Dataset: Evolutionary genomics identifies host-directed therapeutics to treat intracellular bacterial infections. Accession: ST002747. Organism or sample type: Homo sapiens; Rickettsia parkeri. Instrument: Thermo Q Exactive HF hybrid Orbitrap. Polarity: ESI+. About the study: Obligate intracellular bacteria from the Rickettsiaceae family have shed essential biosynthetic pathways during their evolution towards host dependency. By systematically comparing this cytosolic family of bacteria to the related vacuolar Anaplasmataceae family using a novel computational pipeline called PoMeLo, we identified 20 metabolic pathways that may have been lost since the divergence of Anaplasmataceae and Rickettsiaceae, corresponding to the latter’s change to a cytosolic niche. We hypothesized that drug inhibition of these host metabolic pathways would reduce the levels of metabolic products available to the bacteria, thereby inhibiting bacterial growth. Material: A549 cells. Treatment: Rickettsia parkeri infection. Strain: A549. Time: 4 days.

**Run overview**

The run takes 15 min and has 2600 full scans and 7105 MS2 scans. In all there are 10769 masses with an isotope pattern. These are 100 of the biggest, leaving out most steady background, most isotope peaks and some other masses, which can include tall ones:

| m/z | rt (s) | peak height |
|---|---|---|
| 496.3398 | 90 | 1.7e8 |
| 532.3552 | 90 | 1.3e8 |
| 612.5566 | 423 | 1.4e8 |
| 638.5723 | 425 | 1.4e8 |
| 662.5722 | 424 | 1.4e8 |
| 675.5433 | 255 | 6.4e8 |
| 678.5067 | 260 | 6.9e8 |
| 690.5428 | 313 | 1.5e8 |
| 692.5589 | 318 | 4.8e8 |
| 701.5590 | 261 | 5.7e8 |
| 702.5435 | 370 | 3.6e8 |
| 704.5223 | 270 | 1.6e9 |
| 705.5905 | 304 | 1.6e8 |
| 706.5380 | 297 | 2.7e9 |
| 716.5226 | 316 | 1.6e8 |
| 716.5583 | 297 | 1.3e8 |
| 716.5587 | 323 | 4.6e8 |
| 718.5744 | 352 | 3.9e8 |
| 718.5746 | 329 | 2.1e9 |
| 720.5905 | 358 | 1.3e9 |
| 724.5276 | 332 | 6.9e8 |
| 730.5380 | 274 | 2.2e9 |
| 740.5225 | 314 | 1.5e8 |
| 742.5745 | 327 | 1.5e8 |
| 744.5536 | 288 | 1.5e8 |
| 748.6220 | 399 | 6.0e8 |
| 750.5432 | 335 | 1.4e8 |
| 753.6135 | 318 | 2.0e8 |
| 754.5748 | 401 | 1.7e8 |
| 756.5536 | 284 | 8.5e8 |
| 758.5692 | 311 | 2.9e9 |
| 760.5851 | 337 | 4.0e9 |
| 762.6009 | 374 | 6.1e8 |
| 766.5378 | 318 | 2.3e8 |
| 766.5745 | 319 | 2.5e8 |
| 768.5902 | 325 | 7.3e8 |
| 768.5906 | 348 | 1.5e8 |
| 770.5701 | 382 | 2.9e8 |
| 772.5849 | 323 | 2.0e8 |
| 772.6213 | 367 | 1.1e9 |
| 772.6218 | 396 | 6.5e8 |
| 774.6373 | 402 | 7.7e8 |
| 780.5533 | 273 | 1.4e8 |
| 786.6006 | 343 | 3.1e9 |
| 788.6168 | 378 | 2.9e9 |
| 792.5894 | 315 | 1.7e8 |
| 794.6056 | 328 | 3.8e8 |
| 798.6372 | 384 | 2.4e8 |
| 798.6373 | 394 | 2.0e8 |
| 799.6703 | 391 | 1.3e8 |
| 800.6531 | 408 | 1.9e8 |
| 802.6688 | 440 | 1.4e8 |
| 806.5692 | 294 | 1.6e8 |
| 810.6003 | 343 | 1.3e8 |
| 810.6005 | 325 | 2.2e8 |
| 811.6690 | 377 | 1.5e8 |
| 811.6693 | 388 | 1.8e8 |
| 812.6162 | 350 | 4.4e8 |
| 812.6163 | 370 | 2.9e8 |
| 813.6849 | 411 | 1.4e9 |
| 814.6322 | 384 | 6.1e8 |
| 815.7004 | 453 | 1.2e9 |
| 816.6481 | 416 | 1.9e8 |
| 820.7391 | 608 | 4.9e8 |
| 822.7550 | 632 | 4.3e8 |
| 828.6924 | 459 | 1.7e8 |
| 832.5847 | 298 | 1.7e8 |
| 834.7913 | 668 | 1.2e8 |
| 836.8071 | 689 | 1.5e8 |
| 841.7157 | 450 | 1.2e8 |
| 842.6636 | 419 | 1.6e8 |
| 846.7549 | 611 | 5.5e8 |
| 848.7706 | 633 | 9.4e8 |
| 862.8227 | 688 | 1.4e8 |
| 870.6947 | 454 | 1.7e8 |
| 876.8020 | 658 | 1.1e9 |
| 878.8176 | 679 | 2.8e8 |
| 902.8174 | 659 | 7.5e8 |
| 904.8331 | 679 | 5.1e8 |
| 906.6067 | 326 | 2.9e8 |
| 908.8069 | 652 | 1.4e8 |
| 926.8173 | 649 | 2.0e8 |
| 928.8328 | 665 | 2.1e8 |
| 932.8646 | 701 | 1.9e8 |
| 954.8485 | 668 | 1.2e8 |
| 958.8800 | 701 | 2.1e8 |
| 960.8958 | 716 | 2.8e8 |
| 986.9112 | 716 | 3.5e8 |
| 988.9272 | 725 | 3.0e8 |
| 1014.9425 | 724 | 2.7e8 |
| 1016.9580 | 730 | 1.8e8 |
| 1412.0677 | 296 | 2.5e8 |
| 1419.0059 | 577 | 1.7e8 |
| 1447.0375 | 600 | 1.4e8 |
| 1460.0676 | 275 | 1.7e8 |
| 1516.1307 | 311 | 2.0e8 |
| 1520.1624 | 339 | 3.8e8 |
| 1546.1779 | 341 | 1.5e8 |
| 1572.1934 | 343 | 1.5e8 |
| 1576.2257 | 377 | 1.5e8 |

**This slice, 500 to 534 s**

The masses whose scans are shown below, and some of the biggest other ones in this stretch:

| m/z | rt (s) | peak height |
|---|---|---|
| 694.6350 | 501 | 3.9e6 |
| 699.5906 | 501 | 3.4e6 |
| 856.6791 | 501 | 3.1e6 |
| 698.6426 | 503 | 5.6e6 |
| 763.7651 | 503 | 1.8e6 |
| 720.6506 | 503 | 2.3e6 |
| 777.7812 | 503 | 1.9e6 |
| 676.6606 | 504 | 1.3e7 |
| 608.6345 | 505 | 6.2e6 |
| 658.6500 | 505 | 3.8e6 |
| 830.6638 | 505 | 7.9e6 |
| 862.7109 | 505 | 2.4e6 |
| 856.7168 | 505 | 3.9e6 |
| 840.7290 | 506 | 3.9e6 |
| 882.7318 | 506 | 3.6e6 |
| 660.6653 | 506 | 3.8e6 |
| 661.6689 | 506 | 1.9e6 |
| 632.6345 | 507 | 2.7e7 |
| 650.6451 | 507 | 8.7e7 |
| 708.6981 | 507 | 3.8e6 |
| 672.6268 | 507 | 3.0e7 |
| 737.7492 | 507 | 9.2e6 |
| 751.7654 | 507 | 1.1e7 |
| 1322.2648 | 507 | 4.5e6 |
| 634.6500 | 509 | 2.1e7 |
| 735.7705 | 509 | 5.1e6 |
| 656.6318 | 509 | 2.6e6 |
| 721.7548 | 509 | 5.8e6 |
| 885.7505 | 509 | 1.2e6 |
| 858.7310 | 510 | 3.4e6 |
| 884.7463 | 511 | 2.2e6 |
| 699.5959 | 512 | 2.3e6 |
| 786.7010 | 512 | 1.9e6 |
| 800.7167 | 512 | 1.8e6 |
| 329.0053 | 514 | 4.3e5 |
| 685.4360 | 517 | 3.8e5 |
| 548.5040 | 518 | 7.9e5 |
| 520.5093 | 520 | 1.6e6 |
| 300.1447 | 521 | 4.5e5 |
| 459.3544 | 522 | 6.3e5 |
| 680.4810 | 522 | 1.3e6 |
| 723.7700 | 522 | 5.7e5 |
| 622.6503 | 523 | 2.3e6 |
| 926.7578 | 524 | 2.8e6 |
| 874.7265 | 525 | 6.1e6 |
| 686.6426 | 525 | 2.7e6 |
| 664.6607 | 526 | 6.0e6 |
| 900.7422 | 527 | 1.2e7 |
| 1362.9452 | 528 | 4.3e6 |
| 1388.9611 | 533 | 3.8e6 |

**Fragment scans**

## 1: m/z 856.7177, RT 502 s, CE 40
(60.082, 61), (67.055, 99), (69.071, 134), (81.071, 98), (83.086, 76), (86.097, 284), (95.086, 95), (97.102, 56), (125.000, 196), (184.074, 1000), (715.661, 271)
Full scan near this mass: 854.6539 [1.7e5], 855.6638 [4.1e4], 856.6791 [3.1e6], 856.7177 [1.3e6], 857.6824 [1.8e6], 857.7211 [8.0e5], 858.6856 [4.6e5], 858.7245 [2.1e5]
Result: Likely formula C50H98NO7P ([M+H]+, ion C50H99NO7P+). The spectrum may be mixed.
Peak formulas, by exact mass: m/z 60.082 C3H10N+; m/z 67.055 C5H7+; m/z 69.071 C5H9+; m/z 81.071 C6H9+; m/z 83.086 C6H11+; m/z 86.097 C5H12N+; m/z 95.086 C7H11+; m/z 97.102 C7H13+; m/z 125.000 C2H6O4P+; m/z 184.074 C5H15NO4P+

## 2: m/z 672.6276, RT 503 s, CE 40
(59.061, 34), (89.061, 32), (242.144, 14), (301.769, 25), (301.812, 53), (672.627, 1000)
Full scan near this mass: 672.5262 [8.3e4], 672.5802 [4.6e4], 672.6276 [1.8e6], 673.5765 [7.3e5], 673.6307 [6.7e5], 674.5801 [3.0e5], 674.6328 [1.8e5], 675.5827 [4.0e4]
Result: Ion formula C42H83NNaO3+; adduct and structure open. Another ion of the same compound would help confirm this.

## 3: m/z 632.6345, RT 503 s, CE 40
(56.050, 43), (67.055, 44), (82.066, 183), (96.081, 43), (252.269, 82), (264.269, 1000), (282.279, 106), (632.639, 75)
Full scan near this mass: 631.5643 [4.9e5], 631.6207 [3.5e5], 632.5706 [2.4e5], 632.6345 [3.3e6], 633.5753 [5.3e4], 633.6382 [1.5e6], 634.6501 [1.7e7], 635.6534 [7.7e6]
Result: Ion formula C42H82NO2+; adduct and structure open.

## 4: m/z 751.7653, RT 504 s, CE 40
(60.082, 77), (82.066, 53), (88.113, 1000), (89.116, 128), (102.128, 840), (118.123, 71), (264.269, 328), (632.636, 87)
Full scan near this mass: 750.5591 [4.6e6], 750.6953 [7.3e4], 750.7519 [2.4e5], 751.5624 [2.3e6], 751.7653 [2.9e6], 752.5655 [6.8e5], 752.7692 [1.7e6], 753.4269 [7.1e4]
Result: Fragments with one fitting formula: 118.123 C6H16NO+, 102.128 C6H16N+, 88.113 C5H14N+, 82.066 C5H8N+.

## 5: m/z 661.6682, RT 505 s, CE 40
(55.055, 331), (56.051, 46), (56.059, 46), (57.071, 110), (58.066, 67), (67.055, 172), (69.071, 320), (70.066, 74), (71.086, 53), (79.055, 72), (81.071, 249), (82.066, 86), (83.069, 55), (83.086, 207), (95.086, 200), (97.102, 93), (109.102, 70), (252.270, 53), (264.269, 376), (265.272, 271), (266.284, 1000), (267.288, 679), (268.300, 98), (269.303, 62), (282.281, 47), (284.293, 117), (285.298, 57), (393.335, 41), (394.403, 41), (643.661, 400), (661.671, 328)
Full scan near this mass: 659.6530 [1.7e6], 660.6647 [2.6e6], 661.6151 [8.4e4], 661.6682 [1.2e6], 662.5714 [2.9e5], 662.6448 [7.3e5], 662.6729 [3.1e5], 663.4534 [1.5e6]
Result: Ion formula C44H86NO2+; adduct and structure open. The selected precursor is its M+1 isotope peak.

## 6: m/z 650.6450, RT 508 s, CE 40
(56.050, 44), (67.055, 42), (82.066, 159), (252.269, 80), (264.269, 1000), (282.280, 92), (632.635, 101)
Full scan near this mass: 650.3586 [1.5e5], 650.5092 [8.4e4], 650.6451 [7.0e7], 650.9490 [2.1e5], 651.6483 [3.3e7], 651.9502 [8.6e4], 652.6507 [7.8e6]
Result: Elutes with scan 2, and the two masses fit one molecule, C42H83NO3, as [M+Na]+ there and [M+H]+ here. The fragments point to ceramide: Cer 18:1;O2/24:0, C42H83NO3, [M+H]+.
Peak formulas, by exact mass: m/z 56.050 C3H6N+; m/z 67.055 C5H7+; m/z 82.066 C5H8N+

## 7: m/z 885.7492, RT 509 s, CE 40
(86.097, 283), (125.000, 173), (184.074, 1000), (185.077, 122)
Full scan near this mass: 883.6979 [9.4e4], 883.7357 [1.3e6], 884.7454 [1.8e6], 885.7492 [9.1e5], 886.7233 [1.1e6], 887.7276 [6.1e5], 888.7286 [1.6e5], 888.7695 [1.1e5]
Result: Likely the lipid PC O-44:2 (C52H102NO7P, [M+H]+). The selected precursor is its M+1 isotope peak.

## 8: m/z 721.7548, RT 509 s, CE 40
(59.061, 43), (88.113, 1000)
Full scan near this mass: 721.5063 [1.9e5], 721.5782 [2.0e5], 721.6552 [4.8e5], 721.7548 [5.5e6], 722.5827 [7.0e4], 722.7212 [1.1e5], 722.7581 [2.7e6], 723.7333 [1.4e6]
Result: Candidate ion formulas, none certain: C47H97N2O2+, score 0.75. Assuming C47H97N2O2+: peaks explained: 88.113 C5H14N+, 59.061 C2H7N2+.

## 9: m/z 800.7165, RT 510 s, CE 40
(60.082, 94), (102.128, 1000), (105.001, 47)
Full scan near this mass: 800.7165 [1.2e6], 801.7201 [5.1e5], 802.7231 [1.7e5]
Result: Fragments with one fitting formula: 102.128 C6H16N+, 60.082 C3H10N+.

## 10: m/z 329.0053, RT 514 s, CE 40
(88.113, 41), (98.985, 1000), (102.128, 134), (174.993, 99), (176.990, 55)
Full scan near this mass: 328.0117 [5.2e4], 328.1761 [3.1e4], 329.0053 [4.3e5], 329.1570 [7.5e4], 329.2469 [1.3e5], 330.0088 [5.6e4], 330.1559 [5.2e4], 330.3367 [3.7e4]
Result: [M+H]+ of C9H18Cl3O4P; a weak lead is Tris(1-chloro-2-propyl)phosphate, CC(CCl)OP(=O)(OC(C)CCl)OC(C)CCl or something close to it. Likely class: Organic phosphoric acids and derivatives. The selected precursor is its M+2 isotope peak.

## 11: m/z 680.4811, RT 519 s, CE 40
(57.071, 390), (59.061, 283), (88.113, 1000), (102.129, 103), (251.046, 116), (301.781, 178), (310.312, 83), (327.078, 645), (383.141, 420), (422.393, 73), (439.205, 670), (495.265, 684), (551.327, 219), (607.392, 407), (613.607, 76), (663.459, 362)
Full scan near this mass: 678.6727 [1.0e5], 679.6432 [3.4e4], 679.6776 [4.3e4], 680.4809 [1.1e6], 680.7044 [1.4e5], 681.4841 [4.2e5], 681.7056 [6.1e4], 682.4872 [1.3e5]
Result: Ion formula probably C42H67NO4P+.

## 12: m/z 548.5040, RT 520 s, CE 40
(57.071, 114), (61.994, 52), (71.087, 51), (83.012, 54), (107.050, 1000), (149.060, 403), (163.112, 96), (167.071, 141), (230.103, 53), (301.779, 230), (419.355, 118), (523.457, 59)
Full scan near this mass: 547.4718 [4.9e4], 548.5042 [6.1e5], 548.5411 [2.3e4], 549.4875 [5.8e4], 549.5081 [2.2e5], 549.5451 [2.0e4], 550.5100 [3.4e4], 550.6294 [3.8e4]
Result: [M+NH4]+ of C35H62O3; probably Irganox 1076, CCCCCCCCCCCCCCCCCCOC(=O)CCc1cc(C(C)(C)C)c(O)c(C(C)(C)C)c1 or a near isomer. Likely class: Fatty Acyls.
Peak formulas, by exact mass: m/z 57.071 C4H9+; m/z 71.087 C5H11+; m/z 107.050 C7H7O+; m/z 149.060 C9H9O2+; m/z 163.112 C11H15O+; m/z 167.071 C9H11O3+; m/z 419.355 C27H47O3+

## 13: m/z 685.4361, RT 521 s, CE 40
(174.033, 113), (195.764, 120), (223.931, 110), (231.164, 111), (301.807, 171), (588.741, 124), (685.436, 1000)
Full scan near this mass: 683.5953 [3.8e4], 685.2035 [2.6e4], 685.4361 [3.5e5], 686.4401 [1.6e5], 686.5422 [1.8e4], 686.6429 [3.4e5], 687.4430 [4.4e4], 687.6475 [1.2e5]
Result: Ion formula C42H63NaO4P+; adduct and structure open. Another ion of the same compound would help confirm this.

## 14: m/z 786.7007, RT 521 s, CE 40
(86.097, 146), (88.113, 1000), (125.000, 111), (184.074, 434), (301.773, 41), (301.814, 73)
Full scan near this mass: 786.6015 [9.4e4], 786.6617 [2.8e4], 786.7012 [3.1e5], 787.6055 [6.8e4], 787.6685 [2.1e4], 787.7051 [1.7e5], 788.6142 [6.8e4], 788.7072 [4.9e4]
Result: Fragments with one fitting formula: 88.113 C5H14N+, 86.097 C5H12N+.

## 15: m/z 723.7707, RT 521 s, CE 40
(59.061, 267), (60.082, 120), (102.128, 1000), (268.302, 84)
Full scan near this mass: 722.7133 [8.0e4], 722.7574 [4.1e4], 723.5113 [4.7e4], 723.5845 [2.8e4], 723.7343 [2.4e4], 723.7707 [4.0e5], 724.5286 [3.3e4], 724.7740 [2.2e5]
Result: Candidate ion formulas, none certain: C47H99N2O2+, score 0.71. Assuming C47H99N2O2+: assigned ions: 268.302 C18H38N+, 102.128 C6H16N+, 60.082 C3H10N+, 59.061 C2H7N2+.

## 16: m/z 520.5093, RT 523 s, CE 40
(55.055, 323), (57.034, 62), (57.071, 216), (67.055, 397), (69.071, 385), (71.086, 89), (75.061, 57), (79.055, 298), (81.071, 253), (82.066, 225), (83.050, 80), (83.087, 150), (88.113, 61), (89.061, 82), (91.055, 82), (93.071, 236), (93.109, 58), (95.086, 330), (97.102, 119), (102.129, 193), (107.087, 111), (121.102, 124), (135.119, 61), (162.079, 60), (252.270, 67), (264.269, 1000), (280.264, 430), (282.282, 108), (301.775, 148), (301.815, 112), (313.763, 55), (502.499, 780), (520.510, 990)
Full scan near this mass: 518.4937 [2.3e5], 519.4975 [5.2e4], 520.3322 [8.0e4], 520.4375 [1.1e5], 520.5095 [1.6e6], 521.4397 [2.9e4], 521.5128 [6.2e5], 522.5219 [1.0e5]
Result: Ion formula C34H66NO2+; adduct and structure open.
Peak formulas, by exact mass: m/z 55.055 C4H7+; m/z 57.034 C3H5O+; m/z 57.071 C4H9+; m/z 67.055 C5H7+; m/z 69.071 C5H9+; m/z 71.086 C5H11+; m/z 79.055 C6H7+; m/z 81.071 C6H9+; m/z 82.066 C5H8N+; m/z 83.050 C5H7O+; m/z 83.087 C6H11+; m/z 88.113 C5H14N+; m/z 91.055 C7H7+; m/z 93.071 C7H9+; m/z 95.086 C7H11+; m/z 97.102 C7H13+; m/z 102.129 C6H16N+; m/z 107.087 C8H11+; m/z 121.102 C9H13+; m/z 135.119 C10H15+; m/z 252.270 C17H34N+; m/z 520.510 precursor

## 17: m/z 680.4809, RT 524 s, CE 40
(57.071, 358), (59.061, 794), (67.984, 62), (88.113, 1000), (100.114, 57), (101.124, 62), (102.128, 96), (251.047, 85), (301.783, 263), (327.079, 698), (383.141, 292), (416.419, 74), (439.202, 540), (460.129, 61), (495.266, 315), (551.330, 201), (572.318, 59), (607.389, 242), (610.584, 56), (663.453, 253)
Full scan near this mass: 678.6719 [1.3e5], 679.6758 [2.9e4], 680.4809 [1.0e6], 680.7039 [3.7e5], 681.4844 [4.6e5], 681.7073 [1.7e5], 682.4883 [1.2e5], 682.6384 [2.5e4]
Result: Ion formula C42H67NO4P+; adduct and structure open. Another ion of the same compound would help confirm this.

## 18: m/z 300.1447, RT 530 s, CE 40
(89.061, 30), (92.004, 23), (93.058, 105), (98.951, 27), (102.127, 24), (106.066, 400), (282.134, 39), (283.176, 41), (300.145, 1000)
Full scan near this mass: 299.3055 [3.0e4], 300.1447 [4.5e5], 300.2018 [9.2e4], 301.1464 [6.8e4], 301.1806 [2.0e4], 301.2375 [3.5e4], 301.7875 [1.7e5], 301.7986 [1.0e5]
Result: Candidate ion formulas, none certain: C14H22NO6+, score 0.81. If right, neutral C14H21NO6, [M+H]+. Assuming C14H22NO6+: peaks explained: 106.066 C7H8N+, 89.061 C4H9O2+.

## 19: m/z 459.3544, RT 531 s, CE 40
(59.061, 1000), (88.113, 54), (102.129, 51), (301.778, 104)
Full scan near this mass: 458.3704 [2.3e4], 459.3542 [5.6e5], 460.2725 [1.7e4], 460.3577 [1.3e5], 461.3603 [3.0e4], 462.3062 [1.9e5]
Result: Fragments with one fitting formula: 102.129 C6H16N+, 88.113 C5H14N+.

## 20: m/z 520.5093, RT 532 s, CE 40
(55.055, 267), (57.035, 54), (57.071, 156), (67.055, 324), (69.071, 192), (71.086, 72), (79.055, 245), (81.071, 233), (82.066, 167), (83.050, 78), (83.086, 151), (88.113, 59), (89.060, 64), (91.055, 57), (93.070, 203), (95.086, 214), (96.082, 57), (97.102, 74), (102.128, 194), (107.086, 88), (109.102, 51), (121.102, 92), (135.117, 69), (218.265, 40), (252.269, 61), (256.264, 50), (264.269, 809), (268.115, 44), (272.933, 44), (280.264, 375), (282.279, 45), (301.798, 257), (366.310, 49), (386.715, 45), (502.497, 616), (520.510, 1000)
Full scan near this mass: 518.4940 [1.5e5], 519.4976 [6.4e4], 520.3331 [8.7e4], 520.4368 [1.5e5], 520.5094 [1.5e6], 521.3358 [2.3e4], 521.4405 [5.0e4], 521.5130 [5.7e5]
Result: Ion formula C34H66NO2+; adduct and structure open.
Peak formulas, by exact mass: m/z 55.055 C4H7+; m/z 57.035 C3H5O+; m/z 57.071 C4H9+; m/z 67.055 C5H7+; m/z 69.071 C5H9+; m/z 71.086 C5H11+; m/z 79.055 C6H7+; m/z 81.071 C6H9+; m/z 82.066 C5H8N+; m/z 83.050 C5H7O+; m/z 83.086 C6H11+; m/z 88.113 C5H14N+; m/z 91.055 C7H7+; m/z 93.070 C7H9+; m/z 95.086 C7H11+; m/z 96.082 C6H10N+; m/z 97.102 C7H13+; m/z 102.128 C6H16N+; m/z 107.086 C8H11+; m/z 109.102 C8H13+; m/z 121.102 C9H13+; m/z 135.117 C10H15+; m/z 256.264 C16H34NO+; m/z 520.510 precursor

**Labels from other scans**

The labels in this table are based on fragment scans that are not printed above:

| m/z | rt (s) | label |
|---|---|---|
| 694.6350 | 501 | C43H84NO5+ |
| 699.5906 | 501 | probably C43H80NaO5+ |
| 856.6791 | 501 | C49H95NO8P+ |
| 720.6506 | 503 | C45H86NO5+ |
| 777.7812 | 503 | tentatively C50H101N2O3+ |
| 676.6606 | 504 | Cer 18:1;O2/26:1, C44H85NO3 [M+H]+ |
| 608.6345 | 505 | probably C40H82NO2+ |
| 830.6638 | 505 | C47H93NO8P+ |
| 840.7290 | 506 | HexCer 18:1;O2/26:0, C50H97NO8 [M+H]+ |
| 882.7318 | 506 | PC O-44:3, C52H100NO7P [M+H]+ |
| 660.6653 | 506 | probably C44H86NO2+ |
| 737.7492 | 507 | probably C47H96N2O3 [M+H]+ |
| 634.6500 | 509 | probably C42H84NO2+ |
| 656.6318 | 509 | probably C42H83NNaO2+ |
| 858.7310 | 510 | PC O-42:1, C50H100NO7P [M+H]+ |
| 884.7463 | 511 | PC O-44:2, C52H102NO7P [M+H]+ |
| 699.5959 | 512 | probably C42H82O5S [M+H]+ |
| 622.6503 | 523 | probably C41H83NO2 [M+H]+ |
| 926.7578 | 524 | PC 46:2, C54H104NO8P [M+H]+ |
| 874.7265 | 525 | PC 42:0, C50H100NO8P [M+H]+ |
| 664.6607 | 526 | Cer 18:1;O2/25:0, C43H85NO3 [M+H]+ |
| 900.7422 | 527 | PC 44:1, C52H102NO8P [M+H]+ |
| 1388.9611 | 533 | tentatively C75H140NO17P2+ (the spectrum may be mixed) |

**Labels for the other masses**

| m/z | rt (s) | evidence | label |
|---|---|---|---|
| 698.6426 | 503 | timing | probably [M+Na]+ of the molecule that gives 676.6606 (Cer 18:1;O2/26:1) |
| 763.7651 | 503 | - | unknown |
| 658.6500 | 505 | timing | probably [M+H-H2O]+ of the molecule that gives 676.6606 (Cer 18:1;O2/26:1) |
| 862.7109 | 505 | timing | probably [M+Na]+ of the molecule that gives 840.7290 (HexCer 18:1;O2/26:0) |
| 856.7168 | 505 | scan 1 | probably C50H98NO7P [M+H]+ (the spectrum may be mixed) |
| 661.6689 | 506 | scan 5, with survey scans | probably an isotope peak of 660.6653 |
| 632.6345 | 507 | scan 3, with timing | probably [M+H-H2O]+ of the molecule that gives 650.6451 (Cer 18:1;O2/24:0) |
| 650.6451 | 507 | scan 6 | Cer 18:1;O2/24:0, C42H83NO3 [M+H]+ |
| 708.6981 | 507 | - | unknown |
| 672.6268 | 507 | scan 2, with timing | probably [M+Na]+ of the molecule that gives 650.6451 (Cer 18:1;O2/24:0) |
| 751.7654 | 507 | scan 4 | unknown |
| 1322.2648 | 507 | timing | probably [2M+Na]+ of the molecule that gives 650.6451 (Cer 18:1;O2/24:0) |
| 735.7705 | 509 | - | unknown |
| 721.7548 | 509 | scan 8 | unknown |
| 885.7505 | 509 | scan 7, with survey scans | probably an isotope peak of 884.7463 |
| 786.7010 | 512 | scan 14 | unknown |
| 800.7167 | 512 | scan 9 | unknown |
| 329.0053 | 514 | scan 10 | perhaps an isotope peak of C9H19Cl3O4P+ |
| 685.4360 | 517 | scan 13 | probably C42H63NaO4P+ |
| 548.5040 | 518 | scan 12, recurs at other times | likely Irganox 1076 or an isomer, C35H62O3 [M+NH4]+, usually a lab contaminant (perhaps background, or a peak's tail) |
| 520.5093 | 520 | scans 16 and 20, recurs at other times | C34H66NO2+ (perhaps background, or a peak's tail) |
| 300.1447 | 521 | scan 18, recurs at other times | unknown (perhaps background, or a peak's tail) |
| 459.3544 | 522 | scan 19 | unknown |
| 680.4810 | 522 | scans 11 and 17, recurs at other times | tentatively C42H67NO4P+ (perhaps background, or a peak's tail) |
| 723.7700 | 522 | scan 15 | unknown |
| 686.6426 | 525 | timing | probably [M+Na]+ of the molecule that gives 664.6607 (Cer 18:1;O2/25:0) |
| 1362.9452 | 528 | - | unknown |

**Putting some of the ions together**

- At 504 s, 3 masses probably come from one molecule, Cer 18:1;O2/26:1 (C44H85NO3): 676.6606 [M+H]+, 698.6426 [M+Na]+ and 658.6500 [M+H-H2O]+.
- At 506 s, 2 masses probably come from one molecule, HexCer 18:1;O2/26:0 (C50H97NO8): 840.7290 [M+H]+ and 862.7109 [M+Na]+.
- At 507 s, 4 masses probably come from one molecule, Cer 18:1;O2/24:0 (C42H83NO3): 650.6451 [M+H]+, 672.6268 [M+Na]+, 632.6345 [M+H-H2O]+ and 1322.2648 [2M+Na]+.
- At 526 s, 2 masses probably come from one molecule, Cer 18:1;O2/25:0 (C43H85NO3): 664.6607 [M+H]+ and 686.6426 [M+Na]+.